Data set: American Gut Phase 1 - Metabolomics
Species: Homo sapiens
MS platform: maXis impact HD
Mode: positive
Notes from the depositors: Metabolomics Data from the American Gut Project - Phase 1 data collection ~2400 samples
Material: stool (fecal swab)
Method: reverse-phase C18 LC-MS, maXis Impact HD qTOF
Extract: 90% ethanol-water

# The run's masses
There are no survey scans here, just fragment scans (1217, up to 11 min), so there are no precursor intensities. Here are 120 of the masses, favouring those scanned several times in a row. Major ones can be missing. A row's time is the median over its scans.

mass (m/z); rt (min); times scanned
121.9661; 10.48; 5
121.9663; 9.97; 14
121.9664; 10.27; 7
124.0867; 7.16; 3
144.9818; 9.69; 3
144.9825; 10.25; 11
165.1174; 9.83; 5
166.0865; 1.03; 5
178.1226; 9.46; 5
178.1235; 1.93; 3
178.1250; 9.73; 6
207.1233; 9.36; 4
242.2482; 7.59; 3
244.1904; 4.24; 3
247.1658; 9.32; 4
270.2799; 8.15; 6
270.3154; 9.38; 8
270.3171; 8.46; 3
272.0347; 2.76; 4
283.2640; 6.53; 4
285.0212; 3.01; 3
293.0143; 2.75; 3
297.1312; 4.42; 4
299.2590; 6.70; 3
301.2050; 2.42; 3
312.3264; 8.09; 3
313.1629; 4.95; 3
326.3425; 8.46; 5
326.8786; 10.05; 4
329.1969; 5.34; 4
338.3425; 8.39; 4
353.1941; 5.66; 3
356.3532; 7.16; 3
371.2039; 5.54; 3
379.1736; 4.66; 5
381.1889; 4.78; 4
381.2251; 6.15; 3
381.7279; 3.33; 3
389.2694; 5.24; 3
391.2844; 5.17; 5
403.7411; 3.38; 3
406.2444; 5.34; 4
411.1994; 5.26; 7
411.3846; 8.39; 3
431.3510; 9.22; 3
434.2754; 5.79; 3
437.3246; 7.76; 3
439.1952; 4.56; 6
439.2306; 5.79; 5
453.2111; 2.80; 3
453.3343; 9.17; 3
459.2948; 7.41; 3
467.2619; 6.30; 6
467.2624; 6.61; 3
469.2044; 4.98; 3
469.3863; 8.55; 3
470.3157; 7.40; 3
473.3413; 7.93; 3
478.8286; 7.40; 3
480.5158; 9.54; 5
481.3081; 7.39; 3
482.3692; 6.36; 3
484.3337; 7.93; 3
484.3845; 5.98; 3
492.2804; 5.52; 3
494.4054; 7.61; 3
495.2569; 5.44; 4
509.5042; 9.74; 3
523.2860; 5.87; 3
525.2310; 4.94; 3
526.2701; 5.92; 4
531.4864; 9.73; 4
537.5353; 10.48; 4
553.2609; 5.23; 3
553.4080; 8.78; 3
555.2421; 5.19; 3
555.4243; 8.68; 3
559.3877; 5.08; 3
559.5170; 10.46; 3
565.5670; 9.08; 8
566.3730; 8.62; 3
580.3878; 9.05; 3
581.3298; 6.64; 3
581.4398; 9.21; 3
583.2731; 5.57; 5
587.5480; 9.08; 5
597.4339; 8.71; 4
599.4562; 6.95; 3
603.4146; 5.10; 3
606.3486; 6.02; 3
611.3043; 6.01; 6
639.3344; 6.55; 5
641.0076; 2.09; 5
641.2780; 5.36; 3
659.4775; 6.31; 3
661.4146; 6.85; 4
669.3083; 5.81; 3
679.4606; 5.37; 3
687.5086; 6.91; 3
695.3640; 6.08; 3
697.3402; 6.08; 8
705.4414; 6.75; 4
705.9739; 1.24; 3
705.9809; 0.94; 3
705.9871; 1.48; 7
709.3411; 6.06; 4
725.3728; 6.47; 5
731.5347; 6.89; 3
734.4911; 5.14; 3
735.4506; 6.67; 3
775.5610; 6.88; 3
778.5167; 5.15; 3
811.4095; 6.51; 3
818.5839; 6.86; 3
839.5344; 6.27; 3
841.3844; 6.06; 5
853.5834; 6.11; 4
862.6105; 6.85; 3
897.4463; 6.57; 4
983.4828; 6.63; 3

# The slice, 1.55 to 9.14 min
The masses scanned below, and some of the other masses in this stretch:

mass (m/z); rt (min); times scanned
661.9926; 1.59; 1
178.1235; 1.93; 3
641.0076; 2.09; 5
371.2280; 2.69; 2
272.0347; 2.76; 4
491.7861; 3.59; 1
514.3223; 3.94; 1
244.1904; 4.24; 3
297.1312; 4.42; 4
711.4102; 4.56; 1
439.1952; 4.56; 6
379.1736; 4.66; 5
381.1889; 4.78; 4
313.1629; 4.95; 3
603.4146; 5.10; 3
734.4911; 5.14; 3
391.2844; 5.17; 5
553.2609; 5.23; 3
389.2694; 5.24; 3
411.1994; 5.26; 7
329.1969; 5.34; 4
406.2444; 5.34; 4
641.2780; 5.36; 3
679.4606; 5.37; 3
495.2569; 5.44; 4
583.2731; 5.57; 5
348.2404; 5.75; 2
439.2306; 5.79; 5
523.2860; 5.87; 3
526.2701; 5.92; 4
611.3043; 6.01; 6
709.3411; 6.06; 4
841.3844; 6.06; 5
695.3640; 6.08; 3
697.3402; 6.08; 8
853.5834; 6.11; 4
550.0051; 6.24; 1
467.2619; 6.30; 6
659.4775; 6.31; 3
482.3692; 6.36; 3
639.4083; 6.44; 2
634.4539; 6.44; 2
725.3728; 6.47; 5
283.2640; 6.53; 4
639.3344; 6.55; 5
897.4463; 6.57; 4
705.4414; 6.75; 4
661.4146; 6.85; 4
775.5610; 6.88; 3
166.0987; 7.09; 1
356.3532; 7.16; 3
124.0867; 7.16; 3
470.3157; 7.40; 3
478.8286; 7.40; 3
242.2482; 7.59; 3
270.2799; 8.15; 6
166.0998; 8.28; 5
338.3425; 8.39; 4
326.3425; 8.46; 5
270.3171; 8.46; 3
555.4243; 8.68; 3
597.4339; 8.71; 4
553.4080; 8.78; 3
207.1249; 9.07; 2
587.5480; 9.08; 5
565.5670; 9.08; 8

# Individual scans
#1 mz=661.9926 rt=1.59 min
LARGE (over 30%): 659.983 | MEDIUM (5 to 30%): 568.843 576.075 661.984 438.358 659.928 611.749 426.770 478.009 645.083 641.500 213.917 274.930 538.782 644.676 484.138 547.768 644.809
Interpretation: Likely inorganic or metal-containing ion.

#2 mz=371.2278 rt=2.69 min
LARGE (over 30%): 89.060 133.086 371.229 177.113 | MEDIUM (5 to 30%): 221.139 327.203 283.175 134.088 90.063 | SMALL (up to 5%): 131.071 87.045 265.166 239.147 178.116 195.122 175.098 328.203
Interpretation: Octaethylene glycol, OCCOCCOCCOCCOCCOCCOCCOCCO; C16H34O9, [M+H]+. No standard was run. Likely class: Organooxygen compounds.
Peaks: 371.229: C16H35O9+ (precursor); 327.203: C14H31O8+ (loss of C2H4O); 283.175: C12H27O7+ (*OCCOCCOCCOCCOCCOCCO); 221.139: C10H21O5+ (*CCOCCOCCOCCOCCO); 133.086: C6H13O3+ (*CCOCCOCCO); 89.060: C4H9O2+ (*CCOCCO); 87.045: C4H7O2+
Candidates for C16H34O9 [M+H]+, with the chance of each: Octaethylene glycol, OCCOCCOCCOCCOCCOCCOCCOCCO: 90%; not listed: 10%

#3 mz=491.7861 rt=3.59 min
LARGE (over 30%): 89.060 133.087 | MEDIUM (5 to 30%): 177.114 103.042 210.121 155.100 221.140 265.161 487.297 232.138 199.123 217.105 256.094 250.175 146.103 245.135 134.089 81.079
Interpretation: Small ions: 89.060 C4H9O2+. Often a marker: 89.060 (polyethylene glycol unit); isomers are possible.

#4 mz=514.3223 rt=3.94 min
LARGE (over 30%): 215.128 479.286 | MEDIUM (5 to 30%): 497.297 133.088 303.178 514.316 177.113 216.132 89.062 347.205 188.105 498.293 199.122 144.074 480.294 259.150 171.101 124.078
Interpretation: The ion is C23H48NO11+.
Peaks: 514.316: C23H48NO11+ (precursor); 497.297: C23H45O11+ (loss of NH3); 479.286: C23H43O10+ (loss of H2O + NH3); 215.128: C11H19O4+; 171.101: C9H15O3+

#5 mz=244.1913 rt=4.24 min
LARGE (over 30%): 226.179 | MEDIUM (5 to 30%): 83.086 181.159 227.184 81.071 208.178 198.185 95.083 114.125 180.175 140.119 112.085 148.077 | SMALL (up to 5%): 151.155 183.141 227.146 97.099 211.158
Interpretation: Likely formula C13H25NO3 ([M+H]+, ion C13H26NO3+).
Peaks: 226.179: C13H24NO2+ (loss of H2O); 198.185: C12H24NO+ (loss of CH2O2); 181.159: C12H21O+ (loss of CH5NO2); 180.175: C12H22N+ (loss of CH2O2 + H2O); 83.086: C6H11+
Candidates for C13H25NO3 [M+H]+, with the chance of each: N-Undecanoylglycine, CCCCCCCCCCC(=O)NCC(=O)O: 41%; not listed: 59%

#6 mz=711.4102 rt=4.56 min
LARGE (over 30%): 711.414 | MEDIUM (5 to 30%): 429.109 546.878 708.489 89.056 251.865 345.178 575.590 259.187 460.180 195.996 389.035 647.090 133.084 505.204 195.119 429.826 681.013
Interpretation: Best ion formula, uncertain: C32H64NaO15+. This ion alone may not settle the call.

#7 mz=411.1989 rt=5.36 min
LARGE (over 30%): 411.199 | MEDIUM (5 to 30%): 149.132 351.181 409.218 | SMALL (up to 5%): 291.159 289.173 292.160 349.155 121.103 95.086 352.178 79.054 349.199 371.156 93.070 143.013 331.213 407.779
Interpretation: Likely formula C19H32O8 ([M+Na]+, ion C19H32NaO8+). Likely class: Carboxylic acids and derivatives.
Peaks: 411.199: C19H32NaO8+ (precursor); 351.181: C19H27O6+; 349.199: C18H30NaO5+ (loss of CH2O3); 291.159: C17H23O4+; 149.132: C11H17+; 95.086: C7H11+; 93.070: C7H9+; 79.054: C6H7+

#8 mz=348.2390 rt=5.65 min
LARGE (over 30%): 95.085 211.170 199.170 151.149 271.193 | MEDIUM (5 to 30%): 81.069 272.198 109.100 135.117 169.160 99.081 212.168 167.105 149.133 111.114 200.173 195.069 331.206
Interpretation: Likely formula C17H30O6 ([M+NH4]+, ion C17H34NO6+).
Peaks: 211.170: C13H23O2+; 199.170: C12H23O2+; 149.133: C11H17+; 135.117: C10H15+; 109.100: C8H13+; 99.081: C6H11O+; 95.085: C7H11+; 81.069: C6H9+
Candidates for C17H30O6 [M+NH4]+, with the chance of each: CCCCCCCCC(OC(C)=O)C(COC(C)=O)OC(C)=O (in silico): 15%; 2,2-bis(acetyloxymethyl)nonyl acetate, CCCCCCCC(COC(C)=O)(COC(C)=O)COC(C)=O: 9%; (3,7-diacetyloxy-2,8-dimethylnonan-5-yl) acetate, CC(=O)OC(CC(OC(C)=O)C(C)C)CC(OC(C)=O)C(C)C: 5%; not listed: 71%

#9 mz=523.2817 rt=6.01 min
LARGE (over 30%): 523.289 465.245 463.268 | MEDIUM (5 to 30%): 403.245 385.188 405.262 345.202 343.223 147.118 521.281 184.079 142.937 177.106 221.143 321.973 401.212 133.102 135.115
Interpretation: Unknown.

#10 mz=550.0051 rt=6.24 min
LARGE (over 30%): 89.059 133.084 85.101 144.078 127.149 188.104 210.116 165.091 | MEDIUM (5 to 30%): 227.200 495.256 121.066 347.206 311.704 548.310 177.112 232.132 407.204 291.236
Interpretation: Small ions: 121.066 C8H9O+, 89.059 C4H9O2+, 85.101 C6H13+. Often a marker: 89.059 (polyethylene glycol unit); isomers are possible.

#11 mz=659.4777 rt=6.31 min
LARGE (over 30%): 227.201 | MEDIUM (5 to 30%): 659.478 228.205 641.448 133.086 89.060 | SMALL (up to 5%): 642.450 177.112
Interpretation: Small ions: 133.086 C6H13O3+, 89.060 C4H9O2+.

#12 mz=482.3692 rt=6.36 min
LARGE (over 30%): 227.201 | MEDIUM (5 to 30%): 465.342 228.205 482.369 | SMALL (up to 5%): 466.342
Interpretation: [M+NH4]+ of C24H48O8; probably CCCCCCCCCCCC(=O)OCCOCCOCCOCCOCCOCCO or a near isomer. Likely class: Fatty Acyls.
Peaks: 482.369: C24H52NO8+ (precursor); 465.342: C24H49O8+ (loss of NH3); 227.201: C14H27O2+

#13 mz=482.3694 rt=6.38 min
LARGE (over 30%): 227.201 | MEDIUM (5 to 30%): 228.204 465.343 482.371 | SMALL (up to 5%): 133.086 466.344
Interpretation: [M+NH4]+ of C24H48O8; probably CCCCCCCCCCCC(=O)OCCOCCOCCOCCOCCOCCO or a near isomer. Likely class: Fatty Acyls.
Peaks: 482.371: C24H52NO8+ (precursor); 465.343: C24H49O8+ (loss of NH3); 227.201: C14H27O2+; 133.086: C6H13O3+

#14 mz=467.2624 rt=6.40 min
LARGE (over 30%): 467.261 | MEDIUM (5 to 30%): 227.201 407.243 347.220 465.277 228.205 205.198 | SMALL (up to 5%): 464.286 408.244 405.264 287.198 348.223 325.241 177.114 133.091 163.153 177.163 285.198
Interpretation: Best ion formula, uncertain: C23H40NaO8+. This scan alone may not settle the call.
Peaks: 467.261: C23H40NaO8+ (precursor); 407.243: C23H35O6+; 287.198: C17H28NaO2+; 227.201: C14H27O2+; 177.163: C13H21+

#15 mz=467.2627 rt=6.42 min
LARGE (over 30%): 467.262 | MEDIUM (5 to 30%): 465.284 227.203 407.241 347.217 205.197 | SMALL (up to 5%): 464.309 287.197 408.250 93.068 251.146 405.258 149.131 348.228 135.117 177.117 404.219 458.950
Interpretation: Best ion formula, uncertain: C23H40NaO8+. This scan alone may not settle the call.

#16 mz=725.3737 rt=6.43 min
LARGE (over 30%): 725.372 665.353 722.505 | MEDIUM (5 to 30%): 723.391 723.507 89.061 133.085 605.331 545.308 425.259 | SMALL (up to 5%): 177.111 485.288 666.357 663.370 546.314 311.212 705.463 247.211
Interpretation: Best ion formula, uncertain: C35H58NaO14+. This scan alone may not settle the call.

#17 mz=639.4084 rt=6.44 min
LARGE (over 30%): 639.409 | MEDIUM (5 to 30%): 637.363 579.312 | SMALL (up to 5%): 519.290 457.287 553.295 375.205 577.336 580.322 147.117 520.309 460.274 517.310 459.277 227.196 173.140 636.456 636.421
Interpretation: Best ion formula, uncertain: C35H59O10+. This scan alone may not settle the call.

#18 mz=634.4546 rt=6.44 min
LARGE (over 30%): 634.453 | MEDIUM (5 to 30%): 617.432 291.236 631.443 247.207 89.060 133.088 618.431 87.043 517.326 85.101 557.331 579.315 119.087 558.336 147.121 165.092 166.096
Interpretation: Best ion formula, uncertain: C33H64NO10+.

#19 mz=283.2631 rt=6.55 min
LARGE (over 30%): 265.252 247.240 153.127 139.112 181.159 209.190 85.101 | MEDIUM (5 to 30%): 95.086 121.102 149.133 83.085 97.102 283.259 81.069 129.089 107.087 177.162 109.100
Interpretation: The ion is C18H35O2+.
Peaks: 283.259: C18H35O2+ (precursor); 265.252: C18H33O+ (loss of H2O); 247.240: C18H31+ (loss of 2 H2O); 209.190: C14H25O+ (loss of C4H10O); 181.159: C12H21O+; 153.127: C10H17O+; 149.133: C11H17+; 139.112: C9H15O+; 109.100: C8H13+; 95.086: C7H11+; 85.101: C6H13+; 83.085: C6H11+; 81.069: C6H9+

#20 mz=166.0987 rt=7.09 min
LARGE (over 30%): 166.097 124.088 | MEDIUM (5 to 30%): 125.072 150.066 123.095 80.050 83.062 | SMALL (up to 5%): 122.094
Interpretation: Likely formula C8H11N3O ([M+H]+, ion C8H12N3O+).
Peaks: 166.097: C8H12N3O+ (precursor); 150.066: C7H8N3O+ (loss of CH4); 124.088: C6H10N3+ (loss of C2H2O); 80.050: C5H6N+ (loss of C3H6N2O)
Candidates for C8H11N3O [M+H]+, with the chance of each: N-(2,5-dimethylpyrimidin-4-yl)acetamide, CC(=O)Nc1nc(C)ncc1C (in silico): 5%; N-(4,6-dimethylpyrimidin-2-yl)acetamide, CC(=O)Nc1nc(C)cc(C)n1: 4%; CC(=O)Nc1cnc(C)nc1C (in silico): 3%; not listed: 88%

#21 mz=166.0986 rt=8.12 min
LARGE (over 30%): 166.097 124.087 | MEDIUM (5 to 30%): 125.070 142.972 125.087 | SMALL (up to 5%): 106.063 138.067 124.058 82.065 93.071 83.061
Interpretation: Likely formula C8H11N3O ([M+H]+, ion C8H12N3O+). Likely class: Organonitrogen compounds.
Peaks: 166.097: C8H12N3O+ (precursor); 125.070: C6H9N2O+ (loss of C2H3N); 124.087: C6H10N3+ (loss of C2H2O); 82.065: C5H8N+ (loss of C3H4N2O)
Candidates for C8H11N3O [M+H]+, with the chance of each: N-(4,6-dimethylpyrimidin-2-yl)acetamide, CC(=O)Nc1nc(C)cc(C)n1: 5%; N-(2,5-dimethylpyrimidin-4-yl)acetamide, CC(=O)Nc1nc(C)ncc1C (in silico): 5%; not listed: 90%

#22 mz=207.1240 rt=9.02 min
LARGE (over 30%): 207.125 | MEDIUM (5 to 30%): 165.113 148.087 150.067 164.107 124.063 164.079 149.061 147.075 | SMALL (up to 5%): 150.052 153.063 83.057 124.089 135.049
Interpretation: Likely formula C10H14N4O ([M+H]+, ion C10H15N4O+).
Peaks: 207.125: C10H15N4O+ (precursor); 165.113: C8H13N4+ (loss of C2H2O); 150.067: C7H8N3O+ (loss of C3H7N); 148.087: C8H10N3+ (loss of C2H5NO); 124.063: C6H8N2O+•

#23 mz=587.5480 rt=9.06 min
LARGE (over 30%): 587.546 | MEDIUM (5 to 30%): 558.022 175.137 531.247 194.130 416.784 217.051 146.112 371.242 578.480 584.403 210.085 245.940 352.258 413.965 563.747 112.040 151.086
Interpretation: Best ion formula, uncertain: C36H72N2NaO2+. This ion alone may not settle the call.

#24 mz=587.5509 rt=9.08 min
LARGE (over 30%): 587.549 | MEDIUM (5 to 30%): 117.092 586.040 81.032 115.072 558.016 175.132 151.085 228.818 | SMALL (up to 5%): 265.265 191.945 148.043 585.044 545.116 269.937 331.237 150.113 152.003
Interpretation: Best ion formula, uncertain: C36H72N2NaO2+. This ion alone may not settle the call.

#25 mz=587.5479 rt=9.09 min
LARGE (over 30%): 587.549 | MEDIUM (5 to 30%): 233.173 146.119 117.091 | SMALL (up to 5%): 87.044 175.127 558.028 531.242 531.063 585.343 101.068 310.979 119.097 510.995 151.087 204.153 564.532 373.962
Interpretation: Best ion formula, uncertain: C36H72N2NaO2+. This ion alone may not settle the call.

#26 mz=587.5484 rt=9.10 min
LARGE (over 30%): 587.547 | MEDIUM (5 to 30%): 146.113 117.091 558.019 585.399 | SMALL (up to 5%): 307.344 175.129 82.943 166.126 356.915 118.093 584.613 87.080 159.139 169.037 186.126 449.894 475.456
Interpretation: The ion is C36H72N2NaO2+. This ion alone may not settle the call.

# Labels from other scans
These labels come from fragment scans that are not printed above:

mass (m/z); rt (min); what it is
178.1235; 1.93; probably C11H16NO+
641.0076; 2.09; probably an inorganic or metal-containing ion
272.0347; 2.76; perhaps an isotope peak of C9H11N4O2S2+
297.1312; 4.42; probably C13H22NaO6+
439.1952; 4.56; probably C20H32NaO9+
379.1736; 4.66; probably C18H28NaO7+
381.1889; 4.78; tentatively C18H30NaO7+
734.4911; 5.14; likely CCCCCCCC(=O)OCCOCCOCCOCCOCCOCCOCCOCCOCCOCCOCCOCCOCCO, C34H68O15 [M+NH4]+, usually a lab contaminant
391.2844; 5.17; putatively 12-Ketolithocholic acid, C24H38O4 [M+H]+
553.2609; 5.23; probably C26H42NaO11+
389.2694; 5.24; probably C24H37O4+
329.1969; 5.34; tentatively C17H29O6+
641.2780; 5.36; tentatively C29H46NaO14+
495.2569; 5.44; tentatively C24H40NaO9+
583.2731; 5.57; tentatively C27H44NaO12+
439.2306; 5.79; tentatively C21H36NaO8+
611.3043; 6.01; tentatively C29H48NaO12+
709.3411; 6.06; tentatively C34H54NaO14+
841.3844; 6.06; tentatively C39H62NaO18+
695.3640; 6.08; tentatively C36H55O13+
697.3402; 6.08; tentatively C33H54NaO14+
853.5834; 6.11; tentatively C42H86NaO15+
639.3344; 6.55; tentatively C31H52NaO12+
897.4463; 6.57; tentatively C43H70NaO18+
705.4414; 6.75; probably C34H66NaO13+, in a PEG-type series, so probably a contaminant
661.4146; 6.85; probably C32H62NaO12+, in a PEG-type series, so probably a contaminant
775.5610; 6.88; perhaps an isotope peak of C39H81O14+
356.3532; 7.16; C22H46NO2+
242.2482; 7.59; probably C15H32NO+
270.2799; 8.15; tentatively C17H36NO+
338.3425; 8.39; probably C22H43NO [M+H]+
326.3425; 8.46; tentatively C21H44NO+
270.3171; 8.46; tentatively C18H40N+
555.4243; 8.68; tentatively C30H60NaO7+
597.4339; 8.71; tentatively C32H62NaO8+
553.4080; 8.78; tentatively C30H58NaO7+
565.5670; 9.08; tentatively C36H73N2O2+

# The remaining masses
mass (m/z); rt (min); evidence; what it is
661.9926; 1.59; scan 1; probably an inorganic or metal-containing ion
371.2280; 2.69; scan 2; Octaethylene glycol, C16H34O9 [M+H]+, usually a lab contaminant
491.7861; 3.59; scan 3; unknown
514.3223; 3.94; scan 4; C23H48NO11+
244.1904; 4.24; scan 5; probably C13H25NO3 [M+H]+
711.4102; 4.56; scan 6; tentatively C32H64NaO15+
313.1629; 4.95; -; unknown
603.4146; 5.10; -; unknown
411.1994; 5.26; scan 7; probably C19H32O8 [M+Na]+
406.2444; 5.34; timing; probably [M+NH4]+ of the molecule that gives 411.1994 (C19H32O8)
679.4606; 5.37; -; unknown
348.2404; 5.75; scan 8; probably C17H30O6 [M+NH4]+
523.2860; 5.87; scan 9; unknown
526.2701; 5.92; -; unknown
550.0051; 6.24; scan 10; unknown
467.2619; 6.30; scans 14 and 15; tentatively C23H40NaO8+
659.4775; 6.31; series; likely an ethoxylated polymer, one of a series 44.026 Da apart in neutral mass
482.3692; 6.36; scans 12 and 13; likely CCCCCCCCCCCC(=O)OCCOCCOCCOCCOCCOCCO or an isomer, C24H48O8 [M+NH4]+, usually a lab contaminant
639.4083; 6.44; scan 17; tentatively C35H59O10+
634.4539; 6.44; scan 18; tentatively C33H64NO10+, in a PEG-type series, so probably a contaminant
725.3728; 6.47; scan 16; tentatively C35H58NaO14+
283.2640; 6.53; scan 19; C18H35O2+
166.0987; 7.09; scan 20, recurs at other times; probably C8H11N3O [M+H]+ (perhaps background, or a peak's tail)
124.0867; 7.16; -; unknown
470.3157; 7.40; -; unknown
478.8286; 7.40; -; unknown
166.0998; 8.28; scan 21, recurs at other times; probably C8H11N3O [M+H]+ (perhaps background, or a peak's tail)
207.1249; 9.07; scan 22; probably C10H14N4O [M+H]+
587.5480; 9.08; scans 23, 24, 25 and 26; tentatively C36H72N2NaO2+

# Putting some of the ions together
- At 5.26 min, 2 masses probably come from one molecule, C19H32O8: 411.1994 [M+Na]+ and 406.2444 [M+NH4]+.